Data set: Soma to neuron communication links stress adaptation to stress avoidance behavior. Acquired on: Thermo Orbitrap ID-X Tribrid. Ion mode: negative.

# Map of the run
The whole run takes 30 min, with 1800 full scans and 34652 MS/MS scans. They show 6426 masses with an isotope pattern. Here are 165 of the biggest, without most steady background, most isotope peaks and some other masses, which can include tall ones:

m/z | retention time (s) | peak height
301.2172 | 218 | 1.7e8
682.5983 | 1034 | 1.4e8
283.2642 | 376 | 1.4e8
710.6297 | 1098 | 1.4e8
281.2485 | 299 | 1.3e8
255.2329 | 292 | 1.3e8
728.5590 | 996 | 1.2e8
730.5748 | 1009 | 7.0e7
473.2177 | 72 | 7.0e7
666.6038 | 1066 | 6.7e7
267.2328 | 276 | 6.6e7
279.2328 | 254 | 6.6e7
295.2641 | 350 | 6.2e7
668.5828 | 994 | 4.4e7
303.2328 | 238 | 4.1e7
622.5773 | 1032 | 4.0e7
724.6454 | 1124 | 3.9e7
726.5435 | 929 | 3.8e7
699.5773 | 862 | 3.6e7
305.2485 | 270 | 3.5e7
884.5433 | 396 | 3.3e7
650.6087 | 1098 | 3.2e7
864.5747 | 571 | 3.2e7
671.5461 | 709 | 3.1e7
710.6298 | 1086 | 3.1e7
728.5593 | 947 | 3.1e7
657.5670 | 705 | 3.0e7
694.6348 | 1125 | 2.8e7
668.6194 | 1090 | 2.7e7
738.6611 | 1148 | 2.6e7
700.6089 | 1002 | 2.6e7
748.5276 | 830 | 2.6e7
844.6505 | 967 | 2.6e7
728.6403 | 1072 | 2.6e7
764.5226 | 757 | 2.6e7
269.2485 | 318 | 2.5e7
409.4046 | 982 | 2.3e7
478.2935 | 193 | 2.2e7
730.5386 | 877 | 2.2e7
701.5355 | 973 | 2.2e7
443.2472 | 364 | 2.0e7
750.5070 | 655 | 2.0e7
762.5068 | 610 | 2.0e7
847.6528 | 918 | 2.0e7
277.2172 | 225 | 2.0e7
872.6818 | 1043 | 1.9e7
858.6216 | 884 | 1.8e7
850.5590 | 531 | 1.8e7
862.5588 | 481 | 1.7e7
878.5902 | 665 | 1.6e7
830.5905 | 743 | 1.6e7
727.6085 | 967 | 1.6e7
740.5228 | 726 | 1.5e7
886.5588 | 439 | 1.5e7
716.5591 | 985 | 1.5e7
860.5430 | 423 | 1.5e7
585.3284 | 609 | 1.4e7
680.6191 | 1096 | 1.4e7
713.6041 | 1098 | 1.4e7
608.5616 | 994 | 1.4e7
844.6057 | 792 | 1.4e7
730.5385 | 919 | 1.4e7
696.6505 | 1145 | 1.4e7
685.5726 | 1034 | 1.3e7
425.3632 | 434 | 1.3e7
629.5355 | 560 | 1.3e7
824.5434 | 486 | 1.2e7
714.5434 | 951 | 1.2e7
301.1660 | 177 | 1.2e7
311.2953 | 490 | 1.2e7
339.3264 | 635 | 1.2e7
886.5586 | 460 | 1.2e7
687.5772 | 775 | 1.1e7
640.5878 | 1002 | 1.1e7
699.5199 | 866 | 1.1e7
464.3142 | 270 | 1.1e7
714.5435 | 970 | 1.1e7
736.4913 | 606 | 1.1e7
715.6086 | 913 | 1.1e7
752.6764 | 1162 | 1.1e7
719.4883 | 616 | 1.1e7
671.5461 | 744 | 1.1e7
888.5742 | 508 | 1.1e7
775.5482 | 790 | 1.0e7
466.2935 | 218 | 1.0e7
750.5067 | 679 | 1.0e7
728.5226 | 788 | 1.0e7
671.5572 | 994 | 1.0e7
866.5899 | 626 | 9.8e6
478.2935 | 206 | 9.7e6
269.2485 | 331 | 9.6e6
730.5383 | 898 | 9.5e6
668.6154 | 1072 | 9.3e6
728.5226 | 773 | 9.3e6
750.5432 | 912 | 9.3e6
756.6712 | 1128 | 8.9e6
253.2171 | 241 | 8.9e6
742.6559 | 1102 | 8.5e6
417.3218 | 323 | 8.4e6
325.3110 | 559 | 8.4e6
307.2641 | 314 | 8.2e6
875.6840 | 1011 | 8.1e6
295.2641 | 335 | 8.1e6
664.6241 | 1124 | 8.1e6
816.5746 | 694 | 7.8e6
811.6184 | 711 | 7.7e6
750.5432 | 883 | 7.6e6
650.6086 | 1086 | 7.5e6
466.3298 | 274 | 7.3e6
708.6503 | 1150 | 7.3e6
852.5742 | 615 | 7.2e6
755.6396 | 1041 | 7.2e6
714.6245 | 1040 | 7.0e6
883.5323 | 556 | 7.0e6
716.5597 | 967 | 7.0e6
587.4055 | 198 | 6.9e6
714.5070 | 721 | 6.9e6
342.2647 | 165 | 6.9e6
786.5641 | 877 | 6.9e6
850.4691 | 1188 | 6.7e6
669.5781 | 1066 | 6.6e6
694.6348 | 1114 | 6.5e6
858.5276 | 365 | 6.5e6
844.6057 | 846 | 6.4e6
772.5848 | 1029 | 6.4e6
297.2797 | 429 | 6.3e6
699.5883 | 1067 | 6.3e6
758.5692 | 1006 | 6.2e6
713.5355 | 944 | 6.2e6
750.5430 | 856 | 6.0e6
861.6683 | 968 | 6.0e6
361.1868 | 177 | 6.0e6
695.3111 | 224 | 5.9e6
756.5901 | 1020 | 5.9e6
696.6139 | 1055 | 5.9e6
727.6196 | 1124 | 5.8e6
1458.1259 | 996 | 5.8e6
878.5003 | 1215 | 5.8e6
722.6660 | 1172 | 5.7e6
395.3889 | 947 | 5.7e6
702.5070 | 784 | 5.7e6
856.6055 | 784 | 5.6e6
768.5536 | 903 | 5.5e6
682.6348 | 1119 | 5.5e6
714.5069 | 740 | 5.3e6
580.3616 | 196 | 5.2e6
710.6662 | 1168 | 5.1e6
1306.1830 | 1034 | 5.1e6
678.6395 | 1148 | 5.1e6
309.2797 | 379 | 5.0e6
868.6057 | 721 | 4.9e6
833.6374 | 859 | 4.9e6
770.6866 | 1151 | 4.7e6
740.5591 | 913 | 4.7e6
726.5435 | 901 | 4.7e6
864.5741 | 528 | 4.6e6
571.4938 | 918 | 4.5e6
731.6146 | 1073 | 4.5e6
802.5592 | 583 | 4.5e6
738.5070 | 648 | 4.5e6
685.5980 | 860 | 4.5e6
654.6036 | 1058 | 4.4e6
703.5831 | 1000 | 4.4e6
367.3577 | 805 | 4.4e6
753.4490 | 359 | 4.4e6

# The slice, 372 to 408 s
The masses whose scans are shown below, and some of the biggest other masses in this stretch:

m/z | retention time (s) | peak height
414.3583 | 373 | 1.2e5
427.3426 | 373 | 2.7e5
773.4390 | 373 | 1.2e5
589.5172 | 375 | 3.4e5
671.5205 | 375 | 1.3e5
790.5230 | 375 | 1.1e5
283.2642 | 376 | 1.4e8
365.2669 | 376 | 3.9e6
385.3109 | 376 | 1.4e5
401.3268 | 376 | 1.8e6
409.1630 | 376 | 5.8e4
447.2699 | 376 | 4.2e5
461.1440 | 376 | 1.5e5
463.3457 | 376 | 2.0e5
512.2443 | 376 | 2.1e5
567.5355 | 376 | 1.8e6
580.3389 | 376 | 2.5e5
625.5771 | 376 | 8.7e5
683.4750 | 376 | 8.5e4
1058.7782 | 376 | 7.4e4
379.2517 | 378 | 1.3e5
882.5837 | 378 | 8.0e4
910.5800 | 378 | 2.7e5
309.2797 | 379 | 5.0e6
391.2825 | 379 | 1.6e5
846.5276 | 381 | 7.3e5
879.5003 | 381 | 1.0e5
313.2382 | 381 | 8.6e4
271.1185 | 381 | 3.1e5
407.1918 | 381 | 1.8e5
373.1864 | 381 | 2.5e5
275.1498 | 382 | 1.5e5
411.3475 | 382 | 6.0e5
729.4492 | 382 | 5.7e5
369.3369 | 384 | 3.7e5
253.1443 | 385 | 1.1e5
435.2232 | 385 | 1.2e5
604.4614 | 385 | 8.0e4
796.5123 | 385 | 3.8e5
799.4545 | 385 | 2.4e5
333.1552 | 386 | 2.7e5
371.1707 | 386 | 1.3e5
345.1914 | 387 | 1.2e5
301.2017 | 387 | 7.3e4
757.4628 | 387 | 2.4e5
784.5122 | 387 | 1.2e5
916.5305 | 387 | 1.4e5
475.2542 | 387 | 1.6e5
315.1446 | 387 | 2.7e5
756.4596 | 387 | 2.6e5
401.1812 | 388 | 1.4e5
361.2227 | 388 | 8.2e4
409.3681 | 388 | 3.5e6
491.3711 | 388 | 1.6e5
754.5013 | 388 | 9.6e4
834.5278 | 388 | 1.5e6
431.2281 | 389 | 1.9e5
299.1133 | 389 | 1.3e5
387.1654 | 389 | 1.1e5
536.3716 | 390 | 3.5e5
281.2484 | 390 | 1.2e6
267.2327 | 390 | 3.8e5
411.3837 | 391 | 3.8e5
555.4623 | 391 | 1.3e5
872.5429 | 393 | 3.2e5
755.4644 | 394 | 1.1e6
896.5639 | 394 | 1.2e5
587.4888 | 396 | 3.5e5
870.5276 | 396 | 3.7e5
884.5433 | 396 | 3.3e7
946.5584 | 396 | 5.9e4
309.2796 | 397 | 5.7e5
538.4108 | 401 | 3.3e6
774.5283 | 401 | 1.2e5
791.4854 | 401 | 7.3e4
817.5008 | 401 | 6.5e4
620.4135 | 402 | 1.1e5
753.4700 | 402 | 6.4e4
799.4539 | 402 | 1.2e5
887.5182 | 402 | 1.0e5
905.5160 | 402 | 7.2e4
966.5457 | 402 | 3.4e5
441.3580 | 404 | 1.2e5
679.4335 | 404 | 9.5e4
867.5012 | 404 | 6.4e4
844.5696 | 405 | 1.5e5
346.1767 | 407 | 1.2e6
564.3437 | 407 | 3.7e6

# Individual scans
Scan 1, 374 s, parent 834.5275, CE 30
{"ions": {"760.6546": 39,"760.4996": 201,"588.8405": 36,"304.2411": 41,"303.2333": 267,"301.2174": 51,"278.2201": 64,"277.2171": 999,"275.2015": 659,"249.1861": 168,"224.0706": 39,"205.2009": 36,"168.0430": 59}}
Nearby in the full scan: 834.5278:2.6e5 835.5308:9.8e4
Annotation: Likely formula C44H74NO8P ([M+CH3COO]-, ion C46H77NO10P-). Estimated probability 0.96. Likely class: Glycerophospholipids.
Peaks: 303.2333 C20H31O2- | 301.2174 C20H29O2- | 277.2171 C18H29O2- | 275.2015 C18H27O2- | 249.1861 C16H25O2- | 168.0430 C4H11NO4P-

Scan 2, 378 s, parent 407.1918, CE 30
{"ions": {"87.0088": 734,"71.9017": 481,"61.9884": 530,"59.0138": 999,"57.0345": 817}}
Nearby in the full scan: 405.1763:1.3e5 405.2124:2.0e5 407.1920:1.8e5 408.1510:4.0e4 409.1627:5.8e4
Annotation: The ion is C18H31O10-. Another ion of the same compound would help confirm this. Estimated probability 0.92.
Peaks: 87.0088 C3H3O3- | 59.0138 C2H3O2- | 57.0345 C3H5O-

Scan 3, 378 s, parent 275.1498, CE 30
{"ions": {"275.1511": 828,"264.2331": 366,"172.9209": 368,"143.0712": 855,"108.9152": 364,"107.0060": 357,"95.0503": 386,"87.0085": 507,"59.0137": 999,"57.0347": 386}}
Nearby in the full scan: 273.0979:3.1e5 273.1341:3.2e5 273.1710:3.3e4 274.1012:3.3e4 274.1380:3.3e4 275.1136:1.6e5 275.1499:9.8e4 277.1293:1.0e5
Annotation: The ion is C13H23O6-. Estimated probability 0.99.
Peaks: 275.1511 C13H23O6- (precursor) | 143.0712 C7H11O3- | 95.0503 C6H7O- | 87.0085 C3H3O3- | 59.0137 C2H3O2- | 57.0347 C3H5O-

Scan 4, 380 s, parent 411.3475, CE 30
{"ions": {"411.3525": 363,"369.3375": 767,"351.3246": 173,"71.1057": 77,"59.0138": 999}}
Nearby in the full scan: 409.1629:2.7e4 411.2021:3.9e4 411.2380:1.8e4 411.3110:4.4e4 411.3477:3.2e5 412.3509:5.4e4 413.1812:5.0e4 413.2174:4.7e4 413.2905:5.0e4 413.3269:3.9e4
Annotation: The ion is C25H47O4-. Estimated probability 1.00. Likely class: Fatty Acyls.
Peaks: 411.3525 C25H47O4- (precursor) | 369.3375 C23H45O3- | 59.0138 C2H3O2-

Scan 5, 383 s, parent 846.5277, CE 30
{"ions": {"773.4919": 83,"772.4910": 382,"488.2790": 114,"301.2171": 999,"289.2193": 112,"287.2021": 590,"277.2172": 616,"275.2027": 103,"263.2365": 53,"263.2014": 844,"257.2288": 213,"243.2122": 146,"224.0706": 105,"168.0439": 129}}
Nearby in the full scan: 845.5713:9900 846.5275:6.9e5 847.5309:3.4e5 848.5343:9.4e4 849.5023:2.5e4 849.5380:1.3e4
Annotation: Lipid: PC 37:8 (C45H74NO8P, [M+CH3COO]-).
Peaks: 772.4910 C44H71NO8P- | 488.2790 C24H43NO7P- | 301.2171 C20H29O2- | 287.2021 C19H27O2- | 277.2172 C18H29O2- | 263.2014 C17H27O2- | 243.2122 C18H27- | 168.0439 C4H11NO4P-

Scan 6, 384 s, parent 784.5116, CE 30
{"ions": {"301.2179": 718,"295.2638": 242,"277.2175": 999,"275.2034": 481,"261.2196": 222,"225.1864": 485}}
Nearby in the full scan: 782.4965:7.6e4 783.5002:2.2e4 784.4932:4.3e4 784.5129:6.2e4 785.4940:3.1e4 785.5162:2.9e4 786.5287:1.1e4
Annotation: A weak lead: PE 36:4, C41H74NO8P, [M+HCOO]-. Estimated probability 0.69.
Peaks: 301.2179 C20H29O2- | 295.2638 C19H35O2- | 277.2175 C18H29O2- | 225.1864 C14H25O2-

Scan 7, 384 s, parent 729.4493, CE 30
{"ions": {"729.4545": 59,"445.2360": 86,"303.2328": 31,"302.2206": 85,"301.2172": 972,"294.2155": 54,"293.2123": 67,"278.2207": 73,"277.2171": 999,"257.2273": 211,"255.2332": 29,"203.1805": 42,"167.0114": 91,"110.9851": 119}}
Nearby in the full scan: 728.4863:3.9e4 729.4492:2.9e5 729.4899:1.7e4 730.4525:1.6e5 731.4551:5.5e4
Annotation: Likely formula C42H67O8P ([M-H]-, ion C42H66O8P-). Estimated probability 0.97. Likely class: Glycerophospholipids.
Peaks: 729.4545 C42H66O8P- (precursor) | 445.2360 C22H38O7P- | 301.2172 C20H29O2- | 293.2123 C18H29O3- | 277.2171 C18H29O2- | 257.2273 C19H29- | 203.1805 C15H23- | 167.0114 C4H8O5P- | 110.9851 CH4O4P-

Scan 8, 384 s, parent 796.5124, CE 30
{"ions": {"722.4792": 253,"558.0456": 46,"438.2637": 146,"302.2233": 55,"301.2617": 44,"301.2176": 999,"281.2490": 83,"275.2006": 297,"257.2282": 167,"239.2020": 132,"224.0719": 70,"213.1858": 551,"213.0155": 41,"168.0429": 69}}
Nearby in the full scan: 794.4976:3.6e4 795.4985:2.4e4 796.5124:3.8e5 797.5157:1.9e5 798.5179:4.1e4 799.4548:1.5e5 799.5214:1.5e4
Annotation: Lipid: PC 13:0_20:5 (C41H72NO8P, [M+CH3COO]-).
Peaks: 438.2637 C20H41NO7P- | 301.2176 C20H29O2- | 281.2490 C18H33O2- | 275.2006 C18H27O2- | 257.2282 C19H29- | 239.2020 C15H27O2- | 224.0719 C14H10NO2- | 213.1858 C13H25O2- | 168.0429 C4H11NO4P-

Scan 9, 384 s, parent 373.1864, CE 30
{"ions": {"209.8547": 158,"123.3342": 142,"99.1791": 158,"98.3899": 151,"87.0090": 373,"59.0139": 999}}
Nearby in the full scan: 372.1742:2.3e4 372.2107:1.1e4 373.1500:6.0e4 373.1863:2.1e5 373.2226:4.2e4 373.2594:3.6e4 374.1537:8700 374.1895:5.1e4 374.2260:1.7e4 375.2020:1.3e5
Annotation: The ion is C18H29O8-. Estimated probability 0.90.
Peaks: 87.0090 C3H3O3- | 59.0139 C2H3O2-

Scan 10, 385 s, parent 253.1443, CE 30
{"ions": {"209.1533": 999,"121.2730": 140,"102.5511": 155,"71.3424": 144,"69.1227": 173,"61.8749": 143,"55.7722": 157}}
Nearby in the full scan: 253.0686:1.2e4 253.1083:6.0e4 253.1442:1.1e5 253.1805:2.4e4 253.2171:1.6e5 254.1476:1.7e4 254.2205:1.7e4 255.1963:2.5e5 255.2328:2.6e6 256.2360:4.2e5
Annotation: The ion is C14H21O4-. A better scan would help confirm this. The spectrum may be mixed.

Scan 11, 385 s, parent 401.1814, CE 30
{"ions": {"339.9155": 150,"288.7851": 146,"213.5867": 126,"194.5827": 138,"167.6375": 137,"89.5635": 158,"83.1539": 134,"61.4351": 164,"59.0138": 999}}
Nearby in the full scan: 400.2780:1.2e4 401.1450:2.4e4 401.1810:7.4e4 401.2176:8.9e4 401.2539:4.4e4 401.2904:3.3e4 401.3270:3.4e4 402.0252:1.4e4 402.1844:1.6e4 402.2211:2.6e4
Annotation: The ion is C19H29O9-. A better scan would help confirm this. Some main peaks are unassigned, so the spectrum may be mixed. The spectrum may be mixed.

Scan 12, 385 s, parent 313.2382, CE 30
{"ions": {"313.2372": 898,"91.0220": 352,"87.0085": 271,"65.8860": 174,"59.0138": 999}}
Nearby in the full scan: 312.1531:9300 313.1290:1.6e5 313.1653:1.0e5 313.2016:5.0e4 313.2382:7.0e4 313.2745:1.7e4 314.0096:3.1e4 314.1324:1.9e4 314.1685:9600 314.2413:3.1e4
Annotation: Ion formula probably C18H33O4-. Estimated probability 0.57. The spectrum may be mixed.
Peaks: 313.2372 C18H33O4- (precursor) | 87.0085 C3H3O3- | 59.0138 C2H3O2-

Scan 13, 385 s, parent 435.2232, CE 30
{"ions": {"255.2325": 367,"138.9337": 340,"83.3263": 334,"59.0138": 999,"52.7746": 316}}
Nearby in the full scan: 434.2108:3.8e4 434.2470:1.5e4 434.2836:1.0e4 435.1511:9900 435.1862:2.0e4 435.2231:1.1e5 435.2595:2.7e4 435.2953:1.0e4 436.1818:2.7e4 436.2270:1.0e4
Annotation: The ion is C20H35O10-. A better scan would help confirm this. Estimated probability 0.96.
Peaks: 255.2325 C16H31O2- | 59.0138 C2H3O2-

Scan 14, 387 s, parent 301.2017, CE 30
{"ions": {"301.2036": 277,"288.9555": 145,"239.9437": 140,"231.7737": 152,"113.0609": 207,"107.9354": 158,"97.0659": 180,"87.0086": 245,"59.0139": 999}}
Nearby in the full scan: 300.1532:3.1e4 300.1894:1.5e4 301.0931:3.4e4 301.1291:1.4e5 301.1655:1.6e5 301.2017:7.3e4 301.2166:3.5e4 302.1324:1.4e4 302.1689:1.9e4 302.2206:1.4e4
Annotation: The ion is C16H29O5-. Estimated probability 0.97.
Peaks: 301.2036 C16H29O5- (precursor) | 113.0609 C6H9O2- | 97.0659 C6H9O- | 87.0086 C3H3O3- | 59.0139 C2H3O2-

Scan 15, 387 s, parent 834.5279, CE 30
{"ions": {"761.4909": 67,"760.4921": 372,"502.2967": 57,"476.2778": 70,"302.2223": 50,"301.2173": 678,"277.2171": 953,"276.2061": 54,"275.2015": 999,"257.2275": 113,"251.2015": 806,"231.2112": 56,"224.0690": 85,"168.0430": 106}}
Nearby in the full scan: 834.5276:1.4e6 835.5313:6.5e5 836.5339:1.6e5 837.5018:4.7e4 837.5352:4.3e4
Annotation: [M+CH3COO]- of PC 36:7, C44H74NO8P (rule-based lipid annotation).
Peaks: 760.4921 C43H71NO8P- | 476.2778 C23H43NO7P- | 301.2173 C20H29O2- | 277.2171 C18H29O2- | 275.2015 C18H27O2- | 257.2275 C19H29- | 251.2015 C16H27O2- | 231.2112 C17H27- | 224.0690 C7H15NO5P- | 168.0430 C4H11NO4P-

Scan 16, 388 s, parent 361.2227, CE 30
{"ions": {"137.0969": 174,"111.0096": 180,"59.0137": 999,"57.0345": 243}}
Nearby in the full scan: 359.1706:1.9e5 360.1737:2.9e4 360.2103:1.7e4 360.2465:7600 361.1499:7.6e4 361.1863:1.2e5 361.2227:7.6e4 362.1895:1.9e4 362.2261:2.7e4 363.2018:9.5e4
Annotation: The ion is C18H33O7-. Estimated probability 0.97.
Peaks: 137.0969 C9H13O- | 111.0096 C5H3O3- | 59.0137 C2H3O2- | 57.0345 C3H5O-

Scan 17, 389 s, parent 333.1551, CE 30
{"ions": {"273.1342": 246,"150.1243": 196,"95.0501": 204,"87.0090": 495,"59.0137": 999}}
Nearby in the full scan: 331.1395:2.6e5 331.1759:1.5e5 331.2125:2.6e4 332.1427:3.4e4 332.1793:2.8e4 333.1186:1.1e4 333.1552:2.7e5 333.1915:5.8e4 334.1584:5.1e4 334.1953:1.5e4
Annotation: The ion is C15H25O8-. Estimated probability 0.92.
Peaks: 273.1342 C13H21O6- | 95.0501 C6H7O- | 87.0090 C3H3O3- | 59.0137 C2H3O2-

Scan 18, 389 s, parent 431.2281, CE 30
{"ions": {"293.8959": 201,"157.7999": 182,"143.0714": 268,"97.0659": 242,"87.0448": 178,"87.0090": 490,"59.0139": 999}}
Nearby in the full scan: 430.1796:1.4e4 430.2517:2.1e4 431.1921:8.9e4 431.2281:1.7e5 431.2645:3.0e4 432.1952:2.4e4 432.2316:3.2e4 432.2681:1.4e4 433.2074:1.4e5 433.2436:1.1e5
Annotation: Ion formula probably C21H35O9-. Estimated probability 0.85.
Peaks: 143.0714 C7H11O3- | 97.0659 C6H9O- | 87.0448 C4H7O2- | 87.0090 C3H3O3- | 59.0139 C2H3O2-

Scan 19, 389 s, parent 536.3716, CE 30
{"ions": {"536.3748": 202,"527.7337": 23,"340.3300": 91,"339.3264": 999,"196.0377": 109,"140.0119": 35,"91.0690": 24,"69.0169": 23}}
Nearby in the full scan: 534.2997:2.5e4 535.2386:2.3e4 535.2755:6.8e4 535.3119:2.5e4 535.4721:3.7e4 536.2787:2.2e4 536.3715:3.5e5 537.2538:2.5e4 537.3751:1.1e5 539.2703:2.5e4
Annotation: Level 3: LPE 22:0 | C27H56NO7P | [M-H]-.
Peaks: 536.3748 C27H55NO7P- (precursor) | 339.3264 C22H43O2- | 196.0377 C5H11NO5P-

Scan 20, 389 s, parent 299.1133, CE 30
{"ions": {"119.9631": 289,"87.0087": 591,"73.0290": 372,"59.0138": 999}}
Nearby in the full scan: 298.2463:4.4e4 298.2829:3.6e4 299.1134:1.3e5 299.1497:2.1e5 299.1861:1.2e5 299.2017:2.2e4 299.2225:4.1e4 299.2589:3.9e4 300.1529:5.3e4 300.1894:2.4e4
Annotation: The ion is C14H19O7-. Estimated probability 0.96.
Peaks: 87.0087 C3H3O3- | 73.0290 C3H5O2- | 59.0138 C2H3O2-

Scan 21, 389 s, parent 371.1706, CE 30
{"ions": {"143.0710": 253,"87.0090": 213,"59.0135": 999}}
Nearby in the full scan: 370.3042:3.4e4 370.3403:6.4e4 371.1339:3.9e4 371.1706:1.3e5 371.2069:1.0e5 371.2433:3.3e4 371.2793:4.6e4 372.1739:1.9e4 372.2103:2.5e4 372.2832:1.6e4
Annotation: The ion is C18H27O8-. Estimated probability 0.98.
Peaks: 143.0710 C7H11O3- | 87.0090 C3H3O3- | 59.0135 C2H3O2-

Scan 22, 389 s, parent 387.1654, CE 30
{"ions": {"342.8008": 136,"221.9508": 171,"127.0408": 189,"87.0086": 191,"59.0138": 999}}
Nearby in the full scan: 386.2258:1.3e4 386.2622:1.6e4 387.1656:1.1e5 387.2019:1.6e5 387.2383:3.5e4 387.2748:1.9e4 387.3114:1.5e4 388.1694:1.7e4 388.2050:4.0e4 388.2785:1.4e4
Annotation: The ion is C18H27O9-. Estimated probability 0.94.
Peaks: 127.0408 C6H7O3- | 87.0086 C3H3O3- | 59.0138 C2H3O2-

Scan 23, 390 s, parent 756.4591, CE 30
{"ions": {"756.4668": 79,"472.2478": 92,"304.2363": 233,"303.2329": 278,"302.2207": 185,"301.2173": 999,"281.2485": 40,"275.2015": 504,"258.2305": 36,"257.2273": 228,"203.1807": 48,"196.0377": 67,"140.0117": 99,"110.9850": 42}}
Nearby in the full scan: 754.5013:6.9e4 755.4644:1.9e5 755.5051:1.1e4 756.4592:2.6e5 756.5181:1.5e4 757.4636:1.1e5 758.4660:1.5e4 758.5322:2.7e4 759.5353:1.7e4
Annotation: [M-H]- of PE 18:4_20:5, C43H68NO8P (rule-based lipid annotation).
Peaks: 756.4668 C43H67NO8P- (precursor) | 472.2478 C23H39NO7P- | 303.2329 C20H31O2- | 301.2173 C20H29O2- | 275.2015 C18H27O2- | 257.2273 C19H29- | 203.1807 C15H23- | 196.0377 C5H11NO5P- | 140.0117 C2H7NO4P- | 110.9850 CH4O4P-

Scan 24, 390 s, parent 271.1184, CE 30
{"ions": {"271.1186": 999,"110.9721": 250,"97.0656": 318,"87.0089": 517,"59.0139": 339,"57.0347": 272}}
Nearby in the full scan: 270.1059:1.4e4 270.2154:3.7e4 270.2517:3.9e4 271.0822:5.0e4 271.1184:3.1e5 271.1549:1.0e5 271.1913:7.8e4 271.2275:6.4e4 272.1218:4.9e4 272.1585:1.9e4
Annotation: The ion is C13H19O6-. Estimated probability 0.95.
Peaks: 271.1186 C13H19O6- (precursor) | 97.0656 C6H9O- | 87.0089 C3H3O3- | 59.0139 C2H3O2- | 57.0347 C3H5O-

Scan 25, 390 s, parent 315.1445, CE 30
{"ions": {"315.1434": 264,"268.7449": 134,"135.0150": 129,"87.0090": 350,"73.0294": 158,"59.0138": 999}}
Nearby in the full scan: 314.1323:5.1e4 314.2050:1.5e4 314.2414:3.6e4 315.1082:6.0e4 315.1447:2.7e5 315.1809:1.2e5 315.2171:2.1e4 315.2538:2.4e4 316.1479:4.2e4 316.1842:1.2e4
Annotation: The ion is C15H23O7-. Estimated probability 0.93.
Peaks: 315.1434 C15H23O7- (precursor) | 87.0090 C3H3O3- | 73.0294 C3H5O2- | 59.0138 C2H3O2-

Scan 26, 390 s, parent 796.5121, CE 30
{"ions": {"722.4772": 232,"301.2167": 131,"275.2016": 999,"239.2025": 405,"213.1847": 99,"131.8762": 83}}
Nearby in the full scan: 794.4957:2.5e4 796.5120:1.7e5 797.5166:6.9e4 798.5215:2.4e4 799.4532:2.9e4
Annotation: PC 15:1_18:4, C41H72NO8P, [M+CH3COO]-; phosphatidylcholine by its class-specific fragments.
Peaks: 722.4772 C40H69NO8P- | 301.2167 C20H29O2- | 275.2016 C18H27O2- | 239.2025 C15H27O2-

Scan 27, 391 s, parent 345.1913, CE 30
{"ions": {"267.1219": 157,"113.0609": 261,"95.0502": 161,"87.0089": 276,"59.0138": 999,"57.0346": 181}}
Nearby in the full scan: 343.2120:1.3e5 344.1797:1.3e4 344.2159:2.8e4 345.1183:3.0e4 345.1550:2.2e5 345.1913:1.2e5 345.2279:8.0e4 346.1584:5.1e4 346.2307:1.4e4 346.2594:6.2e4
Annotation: The ion is C17H29O7-. Estimated probability 0.98.
Peaks: 113.0609 C6H9O2- | 95.0502 C6H7O- | 87.0089 C3H3O3- | 59.0138 C2H3O2- | 57.0346 C3H5O-

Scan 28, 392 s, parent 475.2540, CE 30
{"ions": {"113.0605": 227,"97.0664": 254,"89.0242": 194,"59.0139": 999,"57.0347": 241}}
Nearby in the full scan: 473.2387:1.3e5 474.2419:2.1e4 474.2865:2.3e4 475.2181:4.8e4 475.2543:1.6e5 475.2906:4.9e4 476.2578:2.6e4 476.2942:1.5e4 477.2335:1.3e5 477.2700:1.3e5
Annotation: The ion is C23H39O10-. Estimated probability 0.96.
Peaks: 113.0605 C6H9O2- | 97.0664 C6H9O- | 89.0242 C3H5O3- | 59.0139 C2H3O2- | 57.0347 C3H5O-

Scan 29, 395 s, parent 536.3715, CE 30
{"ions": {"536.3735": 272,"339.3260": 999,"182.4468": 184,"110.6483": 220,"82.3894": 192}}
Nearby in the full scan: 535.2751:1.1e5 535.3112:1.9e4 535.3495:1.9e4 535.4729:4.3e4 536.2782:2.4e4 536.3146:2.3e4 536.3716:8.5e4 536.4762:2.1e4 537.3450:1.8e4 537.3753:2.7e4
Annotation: A weak lead: LPE 22:0, C27H56NO7P, [M-H]-. A better scan would help confirm this. Estimated probability 0.63. The spectrum may be mixed.
Peaks: 536.3735 C27H55NO7P- (precursor) | 339.3260 C22H43O2-

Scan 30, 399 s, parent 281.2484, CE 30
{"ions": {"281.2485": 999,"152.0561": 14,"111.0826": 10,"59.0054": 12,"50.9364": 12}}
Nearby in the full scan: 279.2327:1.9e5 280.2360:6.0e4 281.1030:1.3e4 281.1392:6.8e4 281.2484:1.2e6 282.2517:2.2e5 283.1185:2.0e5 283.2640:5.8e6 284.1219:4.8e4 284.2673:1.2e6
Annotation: The ion is C18H33O2-. A better scan would help confirm this.

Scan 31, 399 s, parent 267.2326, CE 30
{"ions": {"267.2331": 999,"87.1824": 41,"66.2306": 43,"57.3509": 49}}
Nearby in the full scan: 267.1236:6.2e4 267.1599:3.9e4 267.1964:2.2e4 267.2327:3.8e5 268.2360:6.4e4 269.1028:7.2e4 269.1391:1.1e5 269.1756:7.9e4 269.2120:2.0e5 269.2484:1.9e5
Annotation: The ion is C17H31O2-. A better scan would help confirm this.

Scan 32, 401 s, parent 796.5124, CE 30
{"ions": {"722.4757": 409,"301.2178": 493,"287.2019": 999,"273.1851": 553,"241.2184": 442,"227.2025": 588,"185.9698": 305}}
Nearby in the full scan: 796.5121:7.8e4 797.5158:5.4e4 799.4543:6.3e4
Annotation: [M+CH3COO]- of PC 33:5, C41H72NO8P (rule-based lipid annotation).
Peaks: 722.4757 C40H69NO8P- | 301.2178 C20H29O2- | 287.2019 C19H27O2- | 273.1851 C18H25O2- | 227.2025 C14H27O2-

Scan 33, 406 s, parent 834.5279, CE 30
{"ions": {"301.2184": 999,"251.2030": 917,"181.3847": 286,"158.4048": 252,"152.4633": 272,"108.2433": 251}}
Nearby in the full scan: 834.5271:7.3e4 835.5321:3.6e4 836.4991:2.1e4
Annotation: The ion is C46H77NO10P-. A better scan would help confirm this.

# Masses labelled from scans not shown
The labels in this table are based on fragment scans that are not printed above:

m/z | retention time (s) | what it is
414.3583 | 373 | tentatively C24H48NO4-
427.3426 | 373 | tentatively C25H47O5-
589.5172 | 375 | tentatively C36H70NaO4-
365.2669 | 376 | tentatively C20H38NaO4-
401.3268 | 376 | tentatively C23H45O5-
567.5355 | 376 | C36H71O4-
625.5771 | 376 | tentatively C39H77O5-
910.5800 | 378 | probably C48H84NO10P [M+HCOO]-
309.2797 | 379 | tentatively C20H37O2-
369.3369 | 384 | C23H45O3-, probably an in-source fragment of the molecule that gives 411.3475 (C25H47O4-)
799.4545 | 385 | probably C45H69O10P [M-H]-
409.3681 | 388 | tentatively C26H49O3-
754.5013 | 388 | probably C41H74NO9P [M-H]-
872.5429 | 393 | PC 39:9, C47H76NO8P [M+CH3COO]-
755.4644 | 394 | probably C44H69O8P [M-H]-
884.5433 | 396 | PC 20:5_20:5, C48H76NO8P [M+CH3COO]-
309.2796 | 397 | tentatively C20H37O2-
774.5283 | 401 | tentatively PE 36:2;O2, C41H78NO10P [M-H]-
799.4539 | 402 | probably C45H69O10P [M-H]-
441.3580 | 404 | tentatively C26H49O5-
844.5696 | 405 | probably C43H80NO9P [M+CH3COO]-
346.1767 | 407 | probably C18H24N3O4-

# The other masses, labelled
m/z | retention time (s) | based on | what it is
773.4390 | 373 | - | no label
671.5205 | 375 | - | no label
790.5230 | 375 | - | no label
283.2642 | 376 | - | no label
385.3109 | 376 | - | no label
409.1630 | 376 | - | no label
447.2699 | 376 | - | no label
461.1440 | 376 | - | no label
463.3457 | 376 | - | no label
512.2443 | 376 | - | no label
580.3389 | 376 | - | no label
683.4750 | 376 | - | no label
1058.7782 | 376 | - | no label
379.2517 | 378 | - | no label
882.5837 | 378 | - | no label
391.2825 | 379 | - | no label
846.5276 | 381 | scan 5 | PC 37:8, C45H74NO8P [M+CH3COO]-
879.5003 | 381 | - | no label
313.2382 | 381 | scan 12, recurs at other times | tentatively C18H33O4- (the spectrum may be mixed) (perhaps background, or a peak's tail)
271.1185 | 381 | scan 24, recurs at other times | C13H19O6- (perhaps background, or a peak's tail)
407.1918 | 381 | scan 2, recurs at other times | probably C18H31O10- (perhaps background, or a peak's tail)
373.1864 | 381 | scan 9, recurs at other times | C18H29O8- (perhaps background, or a peak's tail)
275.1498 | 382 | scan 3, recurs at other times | C13H23O6- (perhaps background, or a peak's tail)
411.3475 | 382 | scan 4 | C25H47O4-
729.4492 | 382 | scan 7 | probably C42H67O8P [M-H]-
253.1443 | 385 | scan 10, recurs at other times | probably C14H21O4- (the spectrum may be mixed) (perhaps background, or a peak's tail)
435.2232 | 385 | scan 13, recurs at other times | probably C20H35O10- (perhaps background, or a peak's tail)
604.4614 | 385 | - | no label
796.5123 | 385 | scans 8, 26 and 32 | PC 13:0_20:5, C41H72NO8P [M+CH3COO]-
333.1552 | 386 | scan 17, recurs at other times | C15H25O8- (perhaps background, or a peak's tail)
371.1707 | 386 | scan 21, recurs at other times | C18H27O8- (perhaps background, or a peak's tail)
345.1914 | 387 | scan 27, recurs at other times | C17H29O7- (perhaps background, or a peak's tail)
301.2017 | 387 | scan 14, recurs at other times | C16H29O5- (perhaps background, or a peak's tail)
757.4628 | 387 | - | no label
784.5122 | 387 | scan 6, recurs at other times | tentatively PE 36:4, C41H74NO8P [M+HCOO]- (perhaps background, or a peak's tail)
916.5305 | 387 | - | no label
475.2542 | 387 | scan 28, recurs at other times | C23H39O10- (perhaps background, or a peak's tail)
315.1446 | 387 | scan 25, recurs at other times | C15H23O7- (perhaps background, or a peak's tail)
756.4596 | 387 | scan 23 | PE 18:4_20:5, C43H68NO8P [M-H]-
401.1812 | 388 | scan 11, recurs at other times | probably C19H29O9- (the spectrum may be mixed) (perhaps background, or a peak's tail)
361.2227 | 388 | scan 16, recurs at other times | C18H33O7- (perhaps background, or a peak's tail)
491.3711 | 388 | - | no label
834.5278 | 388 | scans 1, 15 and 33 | PC 36:7, C44H74NO8P [M+CH3COO]-
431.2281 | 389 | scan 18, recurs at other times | tentatively C21H35O9- (perhaps background, or a peak's tail)
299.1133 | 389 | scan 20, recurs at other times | C14H19O7- (perhaps background, or a peak's tail)
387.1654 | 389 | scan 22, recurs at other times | C18H27O9- (perhaps background, or a peak's tail)
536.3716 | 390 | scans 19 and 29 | LPE 22:0, C27H56NO7P [M-H]-
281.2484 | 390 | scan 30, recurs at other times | probably C18H33O2- (perhaps background, or a peak's tail)
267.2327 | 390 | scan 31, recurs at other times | probably C17H31O2- (perhaps background, or a peak's tail)
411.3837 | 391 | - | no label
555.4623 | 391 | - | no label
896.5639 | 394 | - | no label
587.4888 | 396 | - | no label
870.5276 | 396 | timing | probably [M+HCOO]- of the molecule that gives 884.5433 (PC 20:5_20:5)
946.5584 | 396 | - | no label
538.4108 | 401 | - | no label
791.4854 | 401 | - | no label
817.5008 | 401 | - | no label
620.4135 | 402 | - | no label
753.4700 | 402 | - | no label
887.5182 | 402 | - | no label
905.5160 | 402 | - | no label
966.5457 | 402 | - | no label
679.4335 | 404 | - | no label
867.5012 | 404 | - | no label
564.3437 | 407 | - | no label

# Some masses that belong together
- At 396 s, 2 masses probably come from one molecule, PC 20:5_20:5 (C48H76NO8P): 884.5433 [M+CH3COO]- and 870.5276 [M+HCOO]-.